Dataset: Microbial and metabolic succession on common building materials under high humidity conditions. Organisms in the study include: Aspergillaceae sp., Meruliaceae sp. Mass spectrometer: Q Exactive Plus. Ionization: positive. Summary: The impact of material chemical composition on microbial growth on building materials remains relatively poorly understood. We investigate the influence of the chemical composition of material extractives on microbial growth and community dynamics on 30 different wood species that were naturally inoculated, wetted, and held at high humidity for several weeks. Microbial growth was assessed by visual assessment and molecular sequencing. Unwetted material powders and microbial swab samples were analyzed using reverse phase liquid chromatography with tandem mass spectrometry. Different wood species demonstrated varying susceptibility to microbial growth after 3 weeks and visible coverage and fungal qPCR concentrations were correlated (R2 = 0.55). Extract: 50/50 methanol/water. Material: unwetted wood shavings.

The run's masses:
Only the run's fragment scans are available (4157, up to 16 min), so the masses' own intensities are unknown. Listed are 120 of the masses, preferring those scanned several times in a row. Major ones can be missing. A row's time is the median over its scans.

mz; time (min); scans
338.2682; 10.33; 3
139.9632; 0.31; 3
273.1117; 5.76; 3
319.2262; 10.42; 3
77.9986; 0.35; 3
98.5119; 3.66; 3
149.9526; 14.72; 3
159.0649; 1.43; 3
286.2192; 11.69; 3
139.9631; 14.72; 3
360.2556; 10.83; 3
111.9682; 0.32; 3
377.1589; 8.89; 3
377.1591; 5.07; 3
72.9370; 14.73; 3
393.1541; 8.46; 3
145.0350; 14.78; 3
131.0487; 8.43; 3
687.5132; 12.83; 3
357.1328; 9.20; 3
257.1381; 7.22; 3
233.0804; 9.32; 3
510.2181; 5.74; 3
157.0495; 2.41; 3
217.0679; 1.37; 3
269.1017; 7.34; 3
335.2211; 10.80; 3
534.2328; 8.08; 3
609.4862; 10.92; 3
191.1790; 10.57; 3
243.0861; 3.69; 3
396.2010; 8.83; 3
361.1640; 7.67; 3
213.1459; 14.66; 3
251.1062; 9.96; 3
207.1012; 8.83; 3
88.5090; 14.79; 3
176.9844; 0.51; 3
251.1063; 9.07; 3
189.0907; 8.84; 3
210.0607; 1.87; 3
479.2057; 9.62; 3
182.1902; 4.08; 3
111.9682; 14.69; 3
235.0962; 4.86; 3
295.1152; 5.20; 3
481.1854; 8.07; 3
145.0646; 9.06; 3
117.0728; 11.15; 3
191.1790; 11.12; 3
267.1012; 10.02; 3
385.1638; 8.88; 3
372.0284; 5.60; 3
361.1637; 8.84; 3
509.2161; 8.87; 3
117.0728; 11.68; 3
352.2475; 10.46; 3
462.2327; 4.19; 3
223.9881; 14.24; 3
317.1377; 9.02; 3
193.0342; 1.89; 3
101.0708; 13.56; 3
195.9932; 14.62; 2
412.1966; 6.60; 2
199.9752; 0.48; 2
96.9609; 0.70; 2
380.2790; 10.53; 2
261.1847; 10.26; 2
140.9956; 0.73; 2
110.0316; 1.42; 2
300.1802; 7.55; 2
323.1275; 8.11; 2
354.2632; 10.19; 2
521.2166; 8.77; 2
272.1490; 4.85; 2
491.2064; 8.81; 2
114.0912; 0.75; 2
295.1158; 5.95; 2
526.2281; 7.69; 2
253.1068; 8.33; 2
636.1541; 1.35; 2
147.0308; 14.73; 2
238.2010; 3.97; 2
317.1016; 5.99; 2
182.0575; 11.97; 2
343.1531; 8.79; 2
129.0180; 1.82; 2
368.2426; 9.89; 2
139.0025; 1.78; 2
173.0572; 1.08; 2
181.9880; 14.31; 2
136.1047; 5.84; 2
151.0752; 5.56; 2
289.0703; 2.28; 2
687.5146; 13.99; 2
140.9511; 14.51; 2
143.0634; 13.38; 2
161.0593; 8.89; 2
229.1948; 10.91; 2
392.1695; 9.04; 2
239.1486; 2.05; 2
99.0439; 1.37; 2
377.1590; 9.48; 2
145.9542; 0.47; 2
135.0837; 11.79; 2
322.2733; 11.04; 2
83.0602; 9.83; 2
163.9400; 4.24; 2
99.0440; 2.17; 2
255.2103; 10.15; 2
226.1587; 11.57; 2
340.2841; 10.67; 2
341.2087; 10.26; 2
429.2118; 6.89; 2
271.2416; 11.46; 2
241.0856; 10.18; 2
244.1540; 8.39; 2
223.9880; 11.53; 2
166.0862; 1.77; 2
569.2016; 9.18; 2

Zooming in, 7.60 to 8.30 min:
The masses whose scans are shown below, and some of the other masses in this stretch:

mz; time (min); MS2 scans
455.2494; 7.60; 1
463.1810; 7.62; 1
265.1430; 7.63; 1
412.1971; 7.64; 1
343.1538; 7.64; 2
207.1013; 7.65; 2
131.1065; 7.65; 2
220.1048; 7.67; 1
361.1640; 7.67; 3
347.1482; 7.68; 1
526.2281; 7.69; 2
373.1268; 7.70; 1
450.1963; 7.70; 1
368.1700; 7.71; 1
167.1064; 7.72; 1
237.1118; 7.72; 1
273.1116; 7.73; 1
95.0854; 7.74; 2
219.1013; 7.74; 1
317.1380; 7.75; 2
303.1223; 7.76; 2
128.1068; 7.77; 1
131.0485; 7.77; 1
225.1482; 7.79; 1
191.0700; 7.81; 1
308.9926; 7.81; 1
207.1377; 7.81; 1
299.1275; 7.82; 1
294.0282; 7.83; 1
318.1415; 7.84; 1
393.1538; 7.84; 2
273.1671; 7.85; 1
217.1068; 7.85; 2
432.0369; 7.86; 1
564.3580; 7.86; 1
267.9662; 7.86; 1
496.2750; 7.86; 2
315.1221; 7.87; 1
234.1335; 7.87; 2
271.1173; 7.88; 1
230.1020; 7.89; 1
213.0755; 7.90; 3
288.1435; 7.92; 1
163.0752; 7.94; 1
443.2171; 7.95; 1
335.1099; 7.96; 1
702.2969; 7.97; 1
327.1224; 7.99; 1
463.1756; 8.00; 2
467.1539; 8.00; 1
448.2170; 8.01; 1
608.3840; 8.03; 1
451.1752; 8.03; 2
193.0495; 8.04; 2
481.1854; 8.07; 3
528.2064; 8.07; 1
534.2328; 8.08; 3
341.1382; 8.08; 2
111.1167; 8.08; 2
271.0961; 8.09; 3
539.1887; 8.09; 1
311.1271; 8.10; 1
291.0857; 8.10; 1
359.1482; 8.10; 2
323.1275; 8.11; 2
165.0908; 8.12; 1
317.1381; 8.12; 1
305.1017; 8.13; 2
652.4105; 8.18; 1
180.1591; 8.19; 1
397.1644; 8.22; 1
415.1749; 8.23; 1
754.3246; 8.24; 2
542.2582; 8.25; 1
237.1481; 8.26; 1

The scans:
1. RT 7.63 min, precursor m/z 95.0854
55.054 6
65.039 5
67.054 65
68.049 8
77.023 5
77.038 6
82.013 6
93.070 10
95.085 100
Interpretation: Composition C7H11+; not identified further. Possibly formed in the source. Estimated probability 1.00.
Fragment ions: m/z 95.085 precursor; m/z 67.054 C5H7+ loss of C2H4; m/z 65.039 C5H5+ loss of C2H6; m/z 55.054 C4H7+ loss of C3H4

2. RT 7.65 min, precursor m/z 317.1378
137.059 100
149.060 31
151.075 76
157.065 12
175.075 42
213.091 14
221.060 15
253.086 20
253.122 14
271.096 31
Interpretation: Composition C18H21O5+; not identified further. Estimated probability 1.00.
Fragment ions: m/z 271.096 C16H15O4+ loss of C2H6O; m/z 253.122 C17H17O2+ loss of CH2O2 + H2O; m/z 253.086 C16H13O3+; m/z 221.060 C15H9O2+; m/z 213.091 C14H13O2+ loss of C4H8O3; m/z 175.075 C11H11O2+ loss of C7H10O3; m/z 157.065 C11H9O+ loss of C7H12O4; m/z 151.075 C9H11O2+ loss of C9H10O3; m/z 149.060 C9H9O2+ loss of C9H12O3; m/z 137.059 C8H9O2+ loss of C10H12O3

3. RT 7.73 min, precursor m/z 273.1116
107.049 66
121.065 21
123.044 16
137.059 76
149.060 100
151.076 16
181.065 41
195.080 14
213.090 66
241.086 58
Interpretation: Composition C16H17O4+; not identified further. Estimated probability 1.00.
Fragment ions: m/z 241.086 C15H13O3+ loss of CH4O; m/z 213.090 C14H13O2+ loss of C2H4O2; m/z 195.080 C14H11O+ loss of C2H6O3; m/z 181.065 C13H9O+ loss of C3H8O3; m/z 151.076 C9H11O2+ loss of C7H6O2; m/z 149.060 C9H9O2+ loss of C7H8O2; m/z 137.059 C8H9O2+ loss of C8H8O2; m/z 123.044 C7H7O2+ loss of C9H10O2; m/z 121.065 C8H9O+ loss of C8H8O3; m/z 107.049 C7H7O+ loss of C9H10O3

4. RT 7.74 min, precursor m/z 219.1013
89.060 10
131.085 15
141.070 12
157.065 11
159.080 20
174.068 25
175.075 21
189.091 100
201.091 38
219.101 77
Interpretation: Composition C13H15O3+; not identified further. Estimated probability 1.00.
Fragment ions: m/z 219.101 precursor; m/z 201.091 C13H13O2+ loss of H2O; m/z 189.091 C12H13O2+ loss of CH2O; m/z 175.075 C11H11O2+ loss of C2H4O; m/z 174.068 C11H10O2+•; m/z 159.080 C11H11O+ loss of C2H4O2; m/z 157.065 C11H9O+ loss of C2H6O2; m/z 141.070 C11H9+ loss of C2H6O3; m/z 131.085 C10H11+ loss of C3H4O3

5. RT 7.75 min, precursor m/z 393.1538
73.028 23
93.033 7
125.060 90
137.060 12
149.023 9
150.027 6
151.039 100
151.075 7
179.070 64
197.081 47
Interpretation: Composition C20H25O8+; not identified further. Estimated probability 1.00. Likely class: Organooxygen compounds.
Fragment ions: m/z 197.081 C10H13O4+ loss of C10H12O4; m/z 179.070 C10H11O3+; m/z 151.075 C9H11O2+; m/z 151.039 C8H7O3+; m/z 149.023 C8H5O3+; m/z 137.060 C8H9O2+; m/z 125.060 C7H9O2+; m/z 93.033 C6H5O+; m/z 73.028 C3H5O2+

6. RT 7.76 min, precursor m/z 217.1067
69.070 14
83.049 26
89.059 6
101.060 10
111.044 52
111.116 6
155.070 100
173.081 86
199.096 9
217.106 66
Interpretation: Composition C10H17O5+; not identified further. Estimated probability 0.99.
Fragment ions: m/z 217.106 precursor; m/z 199.096 C10H15O4+ loss of H2O; m/z 173.081 C8H13O4+ loss of C2H4O; m/z 155.070 C8H11O3+ loss of C2H6O2; m/z 111.116 C8H15+ loss of C2H2O5; m/z 111.044 C6H7O2+ loss of C4H10O3; m/z 101.060 C5H9O2+ loss of C5H8O3; m/z 89.059 C4H9O2+ loss of C6H8O3; m/z 83.049 C5H7O+ loss of C5H10O4; m/z 69.070 C5H9+ loss of C5H8O5

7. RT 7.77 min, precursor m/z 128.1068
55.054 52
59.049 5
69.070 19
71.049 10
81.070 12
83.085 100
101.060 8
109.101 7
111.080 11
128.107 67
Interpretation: Composition C7H14NO+; not identified further. Estimated probability 0.99.
Fragment ions: m/z 128.107 precursor; m/z 111.080 C7H11O+ loss of NH3; m/z 83.085 C6H11+ loss of CH3NO; m/z 81.070 C6H9+ loss of CH5NO; m/z 71.049 C4H7O+ loss of C3H7N; m/z 69.070 C5H9+ loss of C2H5NO; m/z 59.049 C3H7O+ loss of C4H7N; m/z 55.054 C4H7+ loss of C3H7NO

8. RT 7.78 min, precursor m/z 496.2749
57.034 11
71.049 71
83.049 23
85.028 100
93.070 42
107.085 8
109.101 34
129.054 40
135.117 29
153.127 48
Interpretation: Ion C22H42NO11+, likely [M+NH4]+ of C22H38O11; structure open. Estimated probability 0.98.
Fragment ions: m/z 153.127 C10H17O+; m/z 135.117 C10H15+; m/z 129.054 C6H9O3+; m/z 109.101 C8H13+; m/z 107.085 C8H11+; m/z 93.070 C7H9+; m/z 85.028 C4H5O2+; m/z 83.049 C5H7O+; m/z 71.049 C4H7O+; m/z 57.034 C3H5O+

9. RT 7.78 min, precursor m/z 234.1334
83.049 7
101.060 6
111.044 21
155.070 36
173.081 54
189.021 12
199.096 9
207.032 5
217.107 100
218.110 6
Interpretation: Composition C10H20NO5+; not identified further. Estimated probability 1.00.
Fragment ions: m/z 217.107 C10H17O5+ loss of NH3; m/z 199.096 C10H15O4+ loss of H2O + NH3; m/z 173.081 C8H13O4+ loss of C2H7NO; m/z 155.070 C8H11O3+; m/z 111.044 C6H7O2+; m/z 101.060 C5H9O2+ loss of C5H11NO3; m/z 83.049 C5H7O+ loss of C5H13NO4

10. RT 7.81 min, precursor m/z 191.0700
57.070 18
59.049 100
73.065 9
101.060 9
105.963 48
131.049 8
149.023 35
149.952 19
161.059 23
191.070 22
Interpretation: Composition C11H11O3+; not identified further. Estimated probability 0.97.
Fragment ions: m/z 191.070 precursor; m/z 161.059 C10H9O2+ loss of CH2O; m/z 149.023 C8H5O3+ loss of C3H6; m/z 131.049 C9H7O+ loss of C2H4O2; m/z 59.049 C3H7O+ loss of C8H4O2

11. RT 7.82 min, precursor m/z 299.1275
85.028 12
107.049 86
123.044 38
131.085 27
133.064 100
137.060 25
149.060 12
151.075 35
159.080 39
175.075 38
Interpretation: Tentatively Enterolactone, O=C1OCC(Cc2cccc(O)c2)C1Cc1cccc(O)c1 (C18H18O4, [M+H]+). Estimated probability 0.50.
Chance of each structure for C18H18O4 [M+H]+: Enterolactone, O=C1OCC(Cc2cccc(O)c2)C1Cc1cccc(O)c1: 0.50; none of these: 0.50
Fragment ions: m/z 175.075 C11H11O2+ loss of C7H8O2; m/z 159.080 C11H11O+ loss of C7H8O3; m/z 151.075 C9H11O2+ loss of C9H8O2; m/z 149.060 C9H9O2+ loss of C9H10O2; m/z 137.060 C8H9O2+ loss of C10H10O2; m/z 133.064 C9H9O+ loss of C9H10O3; m/z 131.085 C10H11+ loss of C8H8O4; m/z 123.044 C7H7O2+ loss of C11H12O2; m/z 107.049 C7H7O+ loss of C11H12O3; m/z 85.028 C4H5O2+

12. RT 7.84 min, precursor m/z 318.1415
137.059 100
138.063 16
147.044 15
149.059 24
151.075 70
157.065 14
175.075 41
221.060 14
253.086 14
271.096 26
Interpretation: Ion C18H21O5+, likely [M+H]+ of C18H20O5; structure open. What was isolated is the M+1 isotope of that ion. Estimated probability 0.82.

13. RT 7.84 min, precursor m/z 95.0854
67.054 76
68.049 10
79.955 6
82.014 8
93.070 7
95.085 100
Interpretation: Composition C7H11+; not identified further. Possibly formed in the source. Estimated probability 0.99.
Fragment ions: m/z 95.085 precursor; m/z 67.054 C5H7+ loss of C2H4

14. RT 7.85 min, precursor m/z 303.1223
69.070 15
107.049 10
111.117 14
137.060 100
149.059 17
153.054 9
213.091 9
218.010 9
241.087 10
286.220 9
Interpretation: Ion C17H19O5+, likely [M+H]+ of C17H18O5; structure open. Estimated probability 0.85.
Fragment ions: m/z 213.091 C14H13O2+ loss of C3H6O3; m/z 153.054 C8H9O3+ loss of C9H10O2; m/z 149.059 C9H9O2+ loss of C8H10O3; m/z 137.060 C8H9O2+ loss of C9H10O3; m/z 107.049 C7H7O+ loss of C10H12O4; m/z 69.070 C5H9+

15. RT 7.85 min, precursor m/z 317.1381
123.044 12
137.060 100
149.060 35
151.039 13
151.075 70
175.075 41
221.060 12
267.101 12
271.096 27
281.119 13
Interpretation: Composition C18H21O5+; not identified further. Estimated probability 1.00.
Fragment ions: m/z 271.096 C16H15O4+ loss of C2H6O; m/z 267.101 C17H15O3+; m/z 221.060 C15H9O2+; m/z 175.075 C11H11O2+ loss of C7H10O3; m/z 151.075 C9H11O2+ loss of C9H10O3; m/z 151.039 C8H7O3+ loss of C10H14O2; m/z 149.060 C9H9O2+ loss of C9H12O3; m/z 137.060 C8H9O2+ loss of C10H12O3; m/z 123.044 C7H7O2+ loss of C11H14O3

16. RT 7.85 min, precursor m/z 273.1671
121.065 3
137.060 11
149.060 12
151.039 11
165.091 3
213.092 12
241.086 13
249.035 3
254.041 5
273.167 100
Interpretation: No annotation.

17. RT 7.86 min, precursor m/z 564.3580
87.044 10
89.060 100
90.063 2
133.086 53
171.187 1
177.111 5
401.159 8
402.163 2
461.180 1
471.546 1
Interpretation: C24H50O13, seen as [M+NH4]+; assigned to dodecaethylene glycol, OCCOCCOCCOCCOCCOCCOCCOCCOCCOCCOCCOCCO. Estimated probability 0.96. Likely class: Organooxygen compounds.
Chance of each structure for C24H50O13 [M+NH4]+: dodecaethylene glycol, OCCOCCOCCOCCOCCOCCOCCOCCOCCOCCOCCOCCO: 0.96; none of these: 0.04
Fragment ions: m/z 177.111 C8H17O4+ (piece *CCOCCOCCOCCO); m/z 133.086 C6H13O3+ (piece *CCOCCOCCO); m/z 89.060 C4H9O2+ (piece *CCOCCO); m/z 87.044 C4H7O2+

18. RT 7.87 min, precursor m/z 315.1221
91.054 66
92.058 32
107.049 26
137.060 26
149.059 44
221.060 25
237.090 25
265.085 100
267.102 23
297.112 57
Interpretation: Composition C18H19O5+; not identified further. Estimated probability 1.00.
Fragment ions: m/z 297.112 C18H17O4+ loss of H2O; m/z 267.102 C17H15O3+ loss of CH4O2; m/z 265.085 C17H13O3+; m/z 237.090 C16H13O2+ loss of C2H6O3; m/z 221.060 C15H9O2+; m/z 149.059 C9H9O2+ loss of C9H10O3; m/z 137.060 C8H9O2+ loss of C10H10O3; m/z 107.049 C7H7O+; m/z 91.054 C7H7+

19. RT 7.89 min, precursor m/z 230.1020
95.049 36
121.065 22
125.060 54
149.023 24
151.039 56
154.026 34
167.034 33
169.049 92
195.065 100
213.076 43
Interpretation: Composition C10H16NO5+; not identified further. Estimated probability 1.00.
Fragment ions: m/z 213.076 C10H13O5+ loss of NH3; m/z 195.065 C10H11O4+ loss of H2O + NH3; m/z 169.049 C8H9O4+ loss of C2H7NO; m/z 167.034 C8H7O4+; m/z 154.026 C7H6O4+•; m/z 151.039 C8H7O3+; m/z 149.023 C8H5O3+; m/z 125.060 C7H9O2+ loss of C3H7NO3; m/z 121.065 C8H9O+ loss of C2H7NO4; m/z 95.049 C6H7O+ loss of C4H9NO4

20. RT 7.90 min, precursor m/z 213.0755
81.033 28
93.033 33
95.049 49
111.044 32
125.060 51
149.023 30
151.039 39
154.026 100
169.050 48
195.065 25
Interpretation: Composition C10H13O5+; not identified further. Estimated probability 1.00.
Fragment ions: m/z 195.065 C10H11O4+ loss of H2O; m/z 169.050 C8H9O4+ loss of C2H4O; m/z 154.026 C7H6O4+•; m/z 151.039 C8H7O3+ loss of C2H6O2; m/z 149.023 C8H5O3+; m/z 125.060 C7H9O2+ loss of C3H4O3; m/z 111.044 C6H7O2+ loss of C4H6O3; m/z 95.049 C6H7O+ loss of C4H6O4; m/z 93.033 C6H5O+ loss of C4H8O4; m/z 81.033 C5H5O+ loss of C5H8O4

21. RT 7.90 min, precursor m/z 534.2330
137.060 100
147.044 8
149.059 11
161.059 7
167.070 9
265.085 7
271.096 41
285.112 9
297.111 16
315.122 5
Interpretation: Ion C27H36NO10+, likely [M+NH4]+ of C27H32O10; structure open. Estimated probability 0.98. Likely class: Dibenzylbutane lignans.
Chance of each structure for C27H32O10 [M+NH4]+: COc1cc(C(O)C(CO)Oc2ccc(C(O)C(CO)c3ccc(O)c(OC)c3)cc2OC)ccc1O: 0.44; COc1cc(C(O)C(CO)Oc2ccc(C(O)C(CO)Oc3ccccc3OC)cc2OC)ccc1O: 0.06; none of these: 0.50
Fragment ions: m/z 315.122 C18H19O5+; m/z 297.111 C18H17O4+; m/z 285.112 C17H17O4+; m/z 271.096 C16H15O4+; m/z 265.085 C17H13O3+; m/z 167.070 C9H11O3+; m/z 161.059 C10H9O2+; m/z 149.059 C9H9O2+; m/z 147.044 C9H7O2+; m/z 137.060 C8H9O2+

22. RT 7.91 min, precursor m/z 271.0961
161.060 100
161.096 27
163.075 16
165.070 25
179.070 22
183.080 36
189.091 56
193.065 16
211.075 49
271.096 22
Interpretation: Composition C16H15O4+; not identified further. Estimated probability 1.00.
Fragment ions: m/z 271.096 precursor; m/z 211.075 C14H11O2+ loss of C2H4O2; m/z 193.065 C14H9O+ loss of C2H6O3; m/z 189.091 C12H13O2+ loss of C4H2O2; m/z 183.080 C13H11O+ loss of C3H4O3; m/z 179.070 C10H11O3+ loss of C6H4O; m/z 165.070 C13H9+ loss of C3H6O4; m/z 163.075 C10H11O2+ loss of C6H4O2; m/z 161.060 C10H9O2+ loss of C6H6O2

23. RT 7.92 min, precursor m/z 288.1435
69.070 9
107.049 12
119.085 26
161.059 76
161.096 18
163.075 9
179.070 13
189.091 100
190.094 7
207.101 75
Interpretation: Ion C13H22NO6+, likely [M+NH4]+ of C13H18O6; structure open. Estimated probability 0.73.
Fragment ions: m/z 207.101 C12H15O3+; m/z 189.091 C12H13O2+; m/z 179.070 C10H11O3+; m/z 163.075 C10H11O2+; m/z 161.096 C11H13O+; m/z 161.059 C10H9O2+; m/z 119.085 C9H11+ loss of C4H11NO6; m/z 107.049 C7H7O+ loss of C6H15NO5; m/z 69.070 C5H9+

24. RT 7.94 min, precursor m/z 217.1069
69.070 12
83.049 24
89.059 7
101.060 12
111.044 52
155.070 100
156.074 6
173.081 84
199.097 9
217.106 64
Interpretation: Composition C10H17O5+; not identified further. Estimated probability 0.99.
Fragment ions: m/z 217.106 precursor; m/z 199.097 C10H15O4+ loss of H2O; m/z 173.081 C8H13O4+ loss of C2H4O; m/z 155.070 C8H11O3+ loss of C2H6O2; m/z 111.044 C6H7O2+ loss of C4H10O3; m/z 101.060 C5H9O2+ loss of C5H8O3; m/z 89.059 C4H9O2+ loss of C6H8O3; m/z 83.049 C5H7O+ loss of C5H10O4; m/z 69.070 C5H9+ loss of C5H8O5

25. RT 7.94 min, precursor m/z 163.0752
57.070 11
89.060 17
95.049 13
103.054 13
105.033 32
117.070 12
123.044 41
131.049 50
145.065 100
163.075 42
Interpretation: Composition C10H11O2+; not identified further. Estimated probability 1.00.
Fragment ions: m/z 163.075 precursor; m/z 145.065 C10H9O+ loss of H2O; m/z 131.049 C9H7O+ loss of CH4O; m/z 123.044 C7H7O2+ loss of C3H4; m/z 117.070 C9H9+ loss of CH2O2; m/z 105.033 C7H5O+ loss of C3H6O; m/z 103.054 C8H7+ loss of C2H4O2; m/z 95.049 C6H7O+ loss of C4H4O

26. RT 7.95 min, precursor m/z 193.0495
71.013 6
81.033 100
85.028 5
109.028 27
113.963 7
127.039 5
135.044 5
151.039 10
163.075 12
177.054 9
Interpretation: Composition C10H9O4+; not identified further. Estimated probability 0.96.
Fragment ions: m/z 151.039 C8H7O3+ loss of C2H2O; m/z 135.044 C8H7O2+ loss of C2H2O2; m/z 127.039 C6H7O3+ loss of C4H2O; m/z 109.028 C6H5O2+ loss of C4H4O2; m/z 85.028 C4H5O2+ loss of C6H4O2; m/z 81.033 C5H5O+ loss of C5H4O3; m/z 71.013 C3H3O2+ loss of C7H6O2

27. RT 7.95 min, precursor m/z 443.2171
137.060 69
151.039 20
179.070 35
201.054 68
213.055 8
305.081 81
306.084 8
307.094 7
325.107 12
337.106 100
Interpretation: Tentative composition C24H31N2O6+. Estimated probability 0.88.
Fragment ions: m/z 325.107 C19H17O5+ loss of C5H14N2O; m/z 213.055 C13H9O3+; m/z 201.054 C12H9O3+; m/z 179.070 C10H11O3+; m/z 151.039 C8H7O3+; m/z 137.060 C8H9O2+

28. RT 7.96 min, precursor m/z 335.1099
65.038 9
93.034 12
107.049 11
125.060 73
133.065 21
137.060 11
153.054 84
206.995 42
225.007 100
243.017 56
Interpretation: By mass alone: 153.054 C8H9O3+, 137.060 C8H9O2+, 125.060 C7H9O2+, 107.049 C7H7O+, 93.034 C6H5O+, 65.038 C5H5+.

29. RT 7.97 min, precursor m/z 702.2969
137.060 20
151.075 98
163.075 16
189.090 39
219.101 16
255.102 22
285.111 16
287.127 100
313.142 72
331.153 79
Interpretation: Ion C32H48NO16+, likely [M+NH4]+ of C32H44O16; structure open. Estimated probability 0.96.
Fragment ions: m/z 331.153 C19H23O5+; m/z 313.142 C19H21O4+; m/z 287.127 C17H19O4+; m/z 285.111 C17H17O4+; m/z 255.102 C16H15O3+; m/z 219.101 C13H15O3+; m/z 189.090 C12H13O2+; m/z 163.075 C10H11O2+; m/z 151.075 C9H11O2+; m/z 137.060 C8H9O2+

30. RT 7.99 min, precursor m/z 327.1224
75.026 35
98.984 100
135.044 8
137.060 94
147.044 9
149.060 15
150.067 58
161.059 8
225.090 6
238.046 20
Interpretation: Tentative composition C19H19O5+. Another ion of the same compound would help confirm this. Estimated probability 0.80.
Fragment ions: m/z 225.090 C15H13O2+ loss of C4H6O3; m/z 161.059 C10H9O2+ loss of C9H10O3; m/z 150.067 C9H10O2+•; m/z 149.060 C9H9O2+ loss of C10H10O3; m/z 147.044 C9H7O2+ loss of C10H12O3; m/z 137.060 C8H9O2+ loss of C11H10O3; m/z 135.044 C8H7O2+ loss of C11H12O3

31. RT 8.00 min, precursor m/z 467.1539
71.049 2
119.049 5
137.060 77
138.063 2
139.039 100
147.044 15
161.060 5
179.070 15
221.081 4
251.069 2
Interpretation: Composition C22H27O11+; not identified further. Estimated probability 1.00.
Fragment ions: m/z 221.081 C12H13O4+; m/z 179.070 C10H11O3+; m/z 161.060 C10H9O2+; m/z 147.044 C9H7O2+; m/z 139.039 C7H7O3+; m/z 137.060 C8H9O2+; m/z 119.049 C8H7O+

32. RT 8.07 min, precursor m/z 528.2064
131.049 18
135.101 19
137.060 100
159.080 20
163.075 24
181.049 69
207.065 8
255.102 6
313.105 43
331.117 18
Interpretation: Ion C24H34NO12+, likely [M+NH4]+ of C24H30O12; structure open. Estimated probability 0.97.
Fragment ions: m/z 331.117 C18H19O6+ loss of C6H15NO6; m/z 255.102 C16H15O3+; m/z 207.065 C11H11O4+; m/z 181.049 C9H9O4+; m/z 163.075 C10H11O2+; m/z 159.080 C11H11O+; m/z 137.060 C8H9O2+; m/z 135.101 C6H15O3+; m/z 131.049 C9H7O+

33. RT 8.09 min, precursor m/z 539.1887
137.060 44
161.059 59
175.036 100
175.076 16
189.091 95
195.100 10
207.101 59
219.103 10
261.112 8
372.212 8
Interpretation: Comes out with scan 21, and together they fit one molecule, C27H32O10, as [M+NH4]+ there and [M+Na]+ here. Tentatively COc1cc(C(O)C(CO)Oc2ccc(C(O)C(CO)c3ccc(O)c(OC)c3)cc2OC)ccc1O or a related isomer (C27H32O10, [M+Na]+). Another ion of the same compound would help confirm this. Estimated probability 0.52.
Fragment ions: m/z 261.112 C15H17O4+; m/z 207.101 C12H15O3+; m/z 195.100 C9H16NaO3+; m/z 189.091 C12H13O2+; m/z 175.076 C11H11O2+; m/z 175.036 C8H8NaO3+; m/z 161.059 C10H9O2+; m/z 137.060 C8H9O2+

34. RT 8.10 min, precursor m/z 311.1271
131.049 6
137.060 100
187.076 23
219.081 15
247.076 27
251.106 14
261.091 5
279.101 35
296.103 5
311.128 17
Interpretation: Composition C19H19O4+; not identified further. Estimated probability 0.99.
Fragment ions: m/z 311.128 precursor; m/z 279.101 C18H15O3+ loss of CH4O; m/z 261.091 C18H13O2+; m/z 251.106 C17H15O2+ loss of C2H4O2; m/z 247.076 C17H11O2+; m/z 219.081 C16H11O+ loss of C3H8O3; m/z 187.076 C12H11O2+ loss of C7H8O2; m/z 137.060 C8H9O2+ loss of C11H10O2; m/z 131.049 C9H7O+ loss of C10H12O3

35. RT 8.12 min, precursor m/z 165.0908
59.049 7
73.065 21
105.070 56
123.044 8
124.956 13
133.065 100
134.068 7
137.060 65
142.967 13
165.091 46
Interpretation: [M+H]+ of C10H12O2; probably Isoeugenol, CC=Cc1ccc(O)c(OC)c1 or a near isomer. Estimated probability 0.73.
Chance of each structure: Isoeugenol, CC=Cc1ccc(O)c(OC)c1 as [M+H]+: 0.17; 4-(1-hydroxypropyl)-2-methoxyphenol, CCC(O)c1ccc(O)c(OC)c1 as [M+H-H2O]+: 0.09; 4-[(2S)-2-hydroxypropyl]-2-methoxyphenol, COc1cc(CC(C)O)ccc1O as [M+H-H2O]+: 0.05; 2-methoxy-5-[(E)-prop-1-enyl]phenol, CC=Cc1ccc(OC)c(O)c1 as [M+H]+: 0.03; none of these: 0.66
Fragment ions: m/z 165.091 precursor; m/z 137.060 C8H9O2+ loss of C2H4; m/z 133.065 C9H9O+ loss of CH4O; m/z 123.044 C7H7O2+ loss of C3H6; m/z 105.070 C8H9+ loss of C2H4O2; m/z 73.065 C4H9O+ loss of C6H4O; m/z 59.049 C3H7O+ loss of C7H6O

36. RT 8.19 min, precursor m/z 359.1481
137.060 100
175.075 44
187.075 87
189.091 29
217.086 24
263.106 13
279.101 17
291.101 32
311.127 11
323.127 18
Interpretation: C20H22O6, [M+H]+: pinoresinol or an isomer (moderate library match). COc1cc(C2OCC3C(c4ccc(O)c(OC)c4)OCC23)ccc1O.
Fragment ions: m/z 323.127 C20H19O4+ loss of 2 H2O; m/z 311.127 C19H19O4+ loss of CH4O2; m/z 291.101 C19H15O3+; m/z 279.101 C18H15O3+; m/z 263.106 C18H15O2+; m/z 217.086 C13H13O3+ loss of C7H10O3; m/z 189.091 C12H13O2+ loss of C8H10O4; m/z 187.075 C12H11O2+ loss of C8H12O4; m/z 175.075 C11H11O2+ loss of C9H12O4; m/z 137.060 C8H9O2+

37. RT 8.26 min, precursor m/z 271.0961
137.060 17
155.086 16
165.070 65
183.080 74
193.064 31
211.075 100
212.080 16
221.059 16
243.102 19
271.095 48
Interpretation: Composition C16H15O4+; not identified further. Estimated probability 1.00.
Fragment ions: m/z 271.095 precursor; m/z 243.102 C15H15O3+ loss of CO; m/z 221.059 C15H9O2+; m/z 211.075 C14H11O2+ loss of C2H4O2; m/z 193.064 C14H9O+ loss of C2H6O3; m/z 183.080 C13H11O+ loss of C3H4O3; m/z 165.070 C13H9+ loss of C3H6O4; m/z 155.086 C12H11+ loss of C4H4O4; m/z 137.060 C8H9O2+ loss of C8H6O2

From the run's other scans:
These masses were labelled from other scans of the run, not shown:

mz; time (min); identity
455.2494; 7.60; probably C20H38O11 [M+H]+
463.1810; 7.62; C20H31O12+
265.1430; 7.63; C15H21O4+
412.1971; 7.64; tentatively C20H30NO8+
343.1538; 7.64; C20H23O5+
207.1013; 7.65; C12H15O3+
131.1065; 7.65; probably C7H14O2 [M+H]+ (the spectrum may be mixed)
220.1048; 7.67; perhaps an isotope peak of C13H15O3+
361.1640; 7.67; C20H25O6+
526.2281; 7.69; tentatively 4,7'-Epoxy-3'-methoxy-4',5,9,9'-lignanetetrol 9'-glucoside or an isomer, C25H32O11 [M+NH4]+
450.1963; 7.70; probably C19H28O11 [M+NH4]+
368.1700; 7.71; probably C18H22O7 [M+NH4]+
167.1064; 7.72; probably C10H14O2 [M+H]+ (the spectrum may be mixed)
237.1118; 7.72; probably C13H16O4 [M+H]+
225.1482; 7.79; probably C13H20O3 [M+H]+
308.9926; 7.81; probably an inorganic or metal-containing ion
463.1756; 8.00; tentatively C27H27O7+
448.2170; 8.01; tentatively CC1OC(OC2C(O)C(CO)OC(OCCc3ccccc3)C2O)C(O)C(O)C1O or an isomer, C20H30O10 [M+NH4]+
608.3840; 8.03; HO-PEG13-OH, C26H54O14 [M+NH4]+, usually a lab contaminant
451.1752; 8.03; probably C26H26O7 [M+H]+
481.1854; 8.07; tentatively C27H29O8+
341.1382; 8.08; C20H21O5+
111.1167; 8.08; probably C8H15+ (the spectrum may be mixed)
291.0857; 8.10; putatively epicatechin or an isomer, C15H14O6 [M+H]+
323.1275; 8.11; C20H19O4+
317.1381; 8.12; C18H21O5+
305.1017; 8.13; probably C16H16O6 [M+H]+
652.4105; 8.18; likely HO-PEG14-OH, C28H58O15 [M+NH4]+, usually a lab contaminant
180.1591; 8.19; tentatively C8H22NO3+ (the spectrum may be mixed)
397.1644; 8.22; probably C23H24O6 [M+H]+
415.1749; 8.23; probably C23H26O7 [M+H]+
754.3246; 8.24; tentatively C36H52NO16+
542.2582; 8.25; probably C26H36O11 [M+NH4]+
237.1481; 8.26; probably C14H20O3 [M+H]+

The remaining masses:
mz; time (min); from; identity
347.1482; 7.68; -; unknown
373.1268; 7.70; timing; probably [M+Na]+ of the molecule that gives 368.1700 (C18H22O7)
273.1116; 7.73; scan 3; C16H17O4+
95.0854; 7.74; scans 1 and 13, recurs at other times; C7H11+ (perhaps background, or a peak's tail)
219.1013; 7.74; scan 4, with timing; probably [M+H-H2O]+ of the molecule that gives 237.1118 (C13H16O4)
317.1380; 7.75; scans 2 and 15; C18H21O5+
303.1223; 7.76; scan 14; probably C17H18O5 [M+H]+
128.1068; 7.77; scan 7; C7H14NO+
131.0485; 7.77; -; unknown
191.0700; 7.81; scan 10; C11H11O3+
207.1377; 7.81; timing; probably [M+H-H2O]+ of the molecule that gives 225.1482 (C13H20O3)
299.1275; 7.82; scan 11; tentatively Enterolactone, C18H18O4 [M+H]+
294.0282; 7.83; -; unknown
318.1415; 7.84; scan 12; perhaps an isotope peak of C18H21O5+
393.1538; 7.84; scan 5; C20H25O8+
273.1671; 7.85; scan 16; unknown
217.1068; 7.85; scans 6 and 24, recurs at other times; C10H17O5+ (perhaps background, or a peak's tail)
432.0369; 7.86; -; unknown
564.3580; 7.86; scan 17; dodecaethylene glycol, C24H50O13 [M+NH4]+, usually a lab contaminant
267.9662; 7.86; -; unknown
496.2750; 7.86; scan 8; probably C22H38O11 [M+NH4]+
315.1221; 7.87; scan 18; C18H19O5+
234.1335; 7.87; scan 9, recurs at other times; C10H20NO5+ (perhaps background, or a peak's tail)
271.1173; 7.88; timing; probably [M+H]+ of the molecule that gives 288.1435 (C13H18O6)
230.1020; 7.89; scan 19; C10H16NO5+
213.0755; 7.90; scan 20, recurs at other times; C10H13O5+ (perhaps background, or a peak's tail)
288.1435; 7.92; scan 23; probably C13H18O6 [M+NH4]+
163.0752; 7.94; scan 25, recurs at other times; C10H11O2+ (perhaps background, or a peak's tail)
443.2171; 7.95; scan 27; tentatively C24H31N2O6+
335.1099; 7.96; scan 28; unknown
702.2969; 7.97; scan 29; probably C32H44O16 [M+NH4]+
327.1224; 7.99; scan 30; tentatively C19H19O5+
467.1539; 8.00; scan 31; C22H27O11+
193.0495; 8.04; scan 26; C10H9O4+
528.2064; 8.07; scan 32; probably C24H30O12 [M+NH4]+
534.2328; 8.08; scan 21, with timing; probably [M+NH4]+ of the molecule that gives 539.1887 (C27H32O10)
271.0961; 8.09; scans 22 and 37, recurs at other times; C16H15O4+ (perhaps background, or a peak's tail)
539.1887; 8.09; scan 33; tentatively COc1cc(C(O)C(CO)Oc2ccc(C(O)C(CO)c3ccc(O)c(OC)c3)cc2OC)ccc1O or an isomer, C27H32O10 [M+Na]+
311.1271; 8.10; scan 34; C19H19O4+
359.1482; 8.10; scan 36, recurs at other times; tentatively pinoresinol or an isomer, C20H22O6 [M+H]+ (perhaps background, or a peak's tail)
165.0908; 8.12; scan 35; likely Isoeugenol or an isomer, C10H12O2 [M+H]+

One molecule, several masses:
- At 7.71 min, 2 masses probably come from one molecule, C18H22O7: 368.1700 [M+NH4]+ and 373.1268 [M+Na]+.
- At 7.72 min, 2 masses probably come from one molecule, C13H16O4: 237.1118 [M+H]+ and 219.1013 [M+H-H2O]+.
- At 7.79 min, 2 masses probably come from one molecule, C13H20O3: 225.1482 [M+H]+ and 207.1377 [M+H-H2O]+.
- At 7.92 min, 2 masses probably come from one molecule, C13H18O6: 288.1435 [M+NH4]+ and 271.1173 [M+H]+.
- At 8.09 min, 2 masses probably come from one molecule, tentatively COc1cc(C(O)C(CO)Oc2ccc(C(O)C(CO)c3ccc(O)c(OC)c3)cc2OC)ccc1O or an isomer (C27H32O10): 539.1887 [M+Na]+ and 534.2328 [M+NH4]+.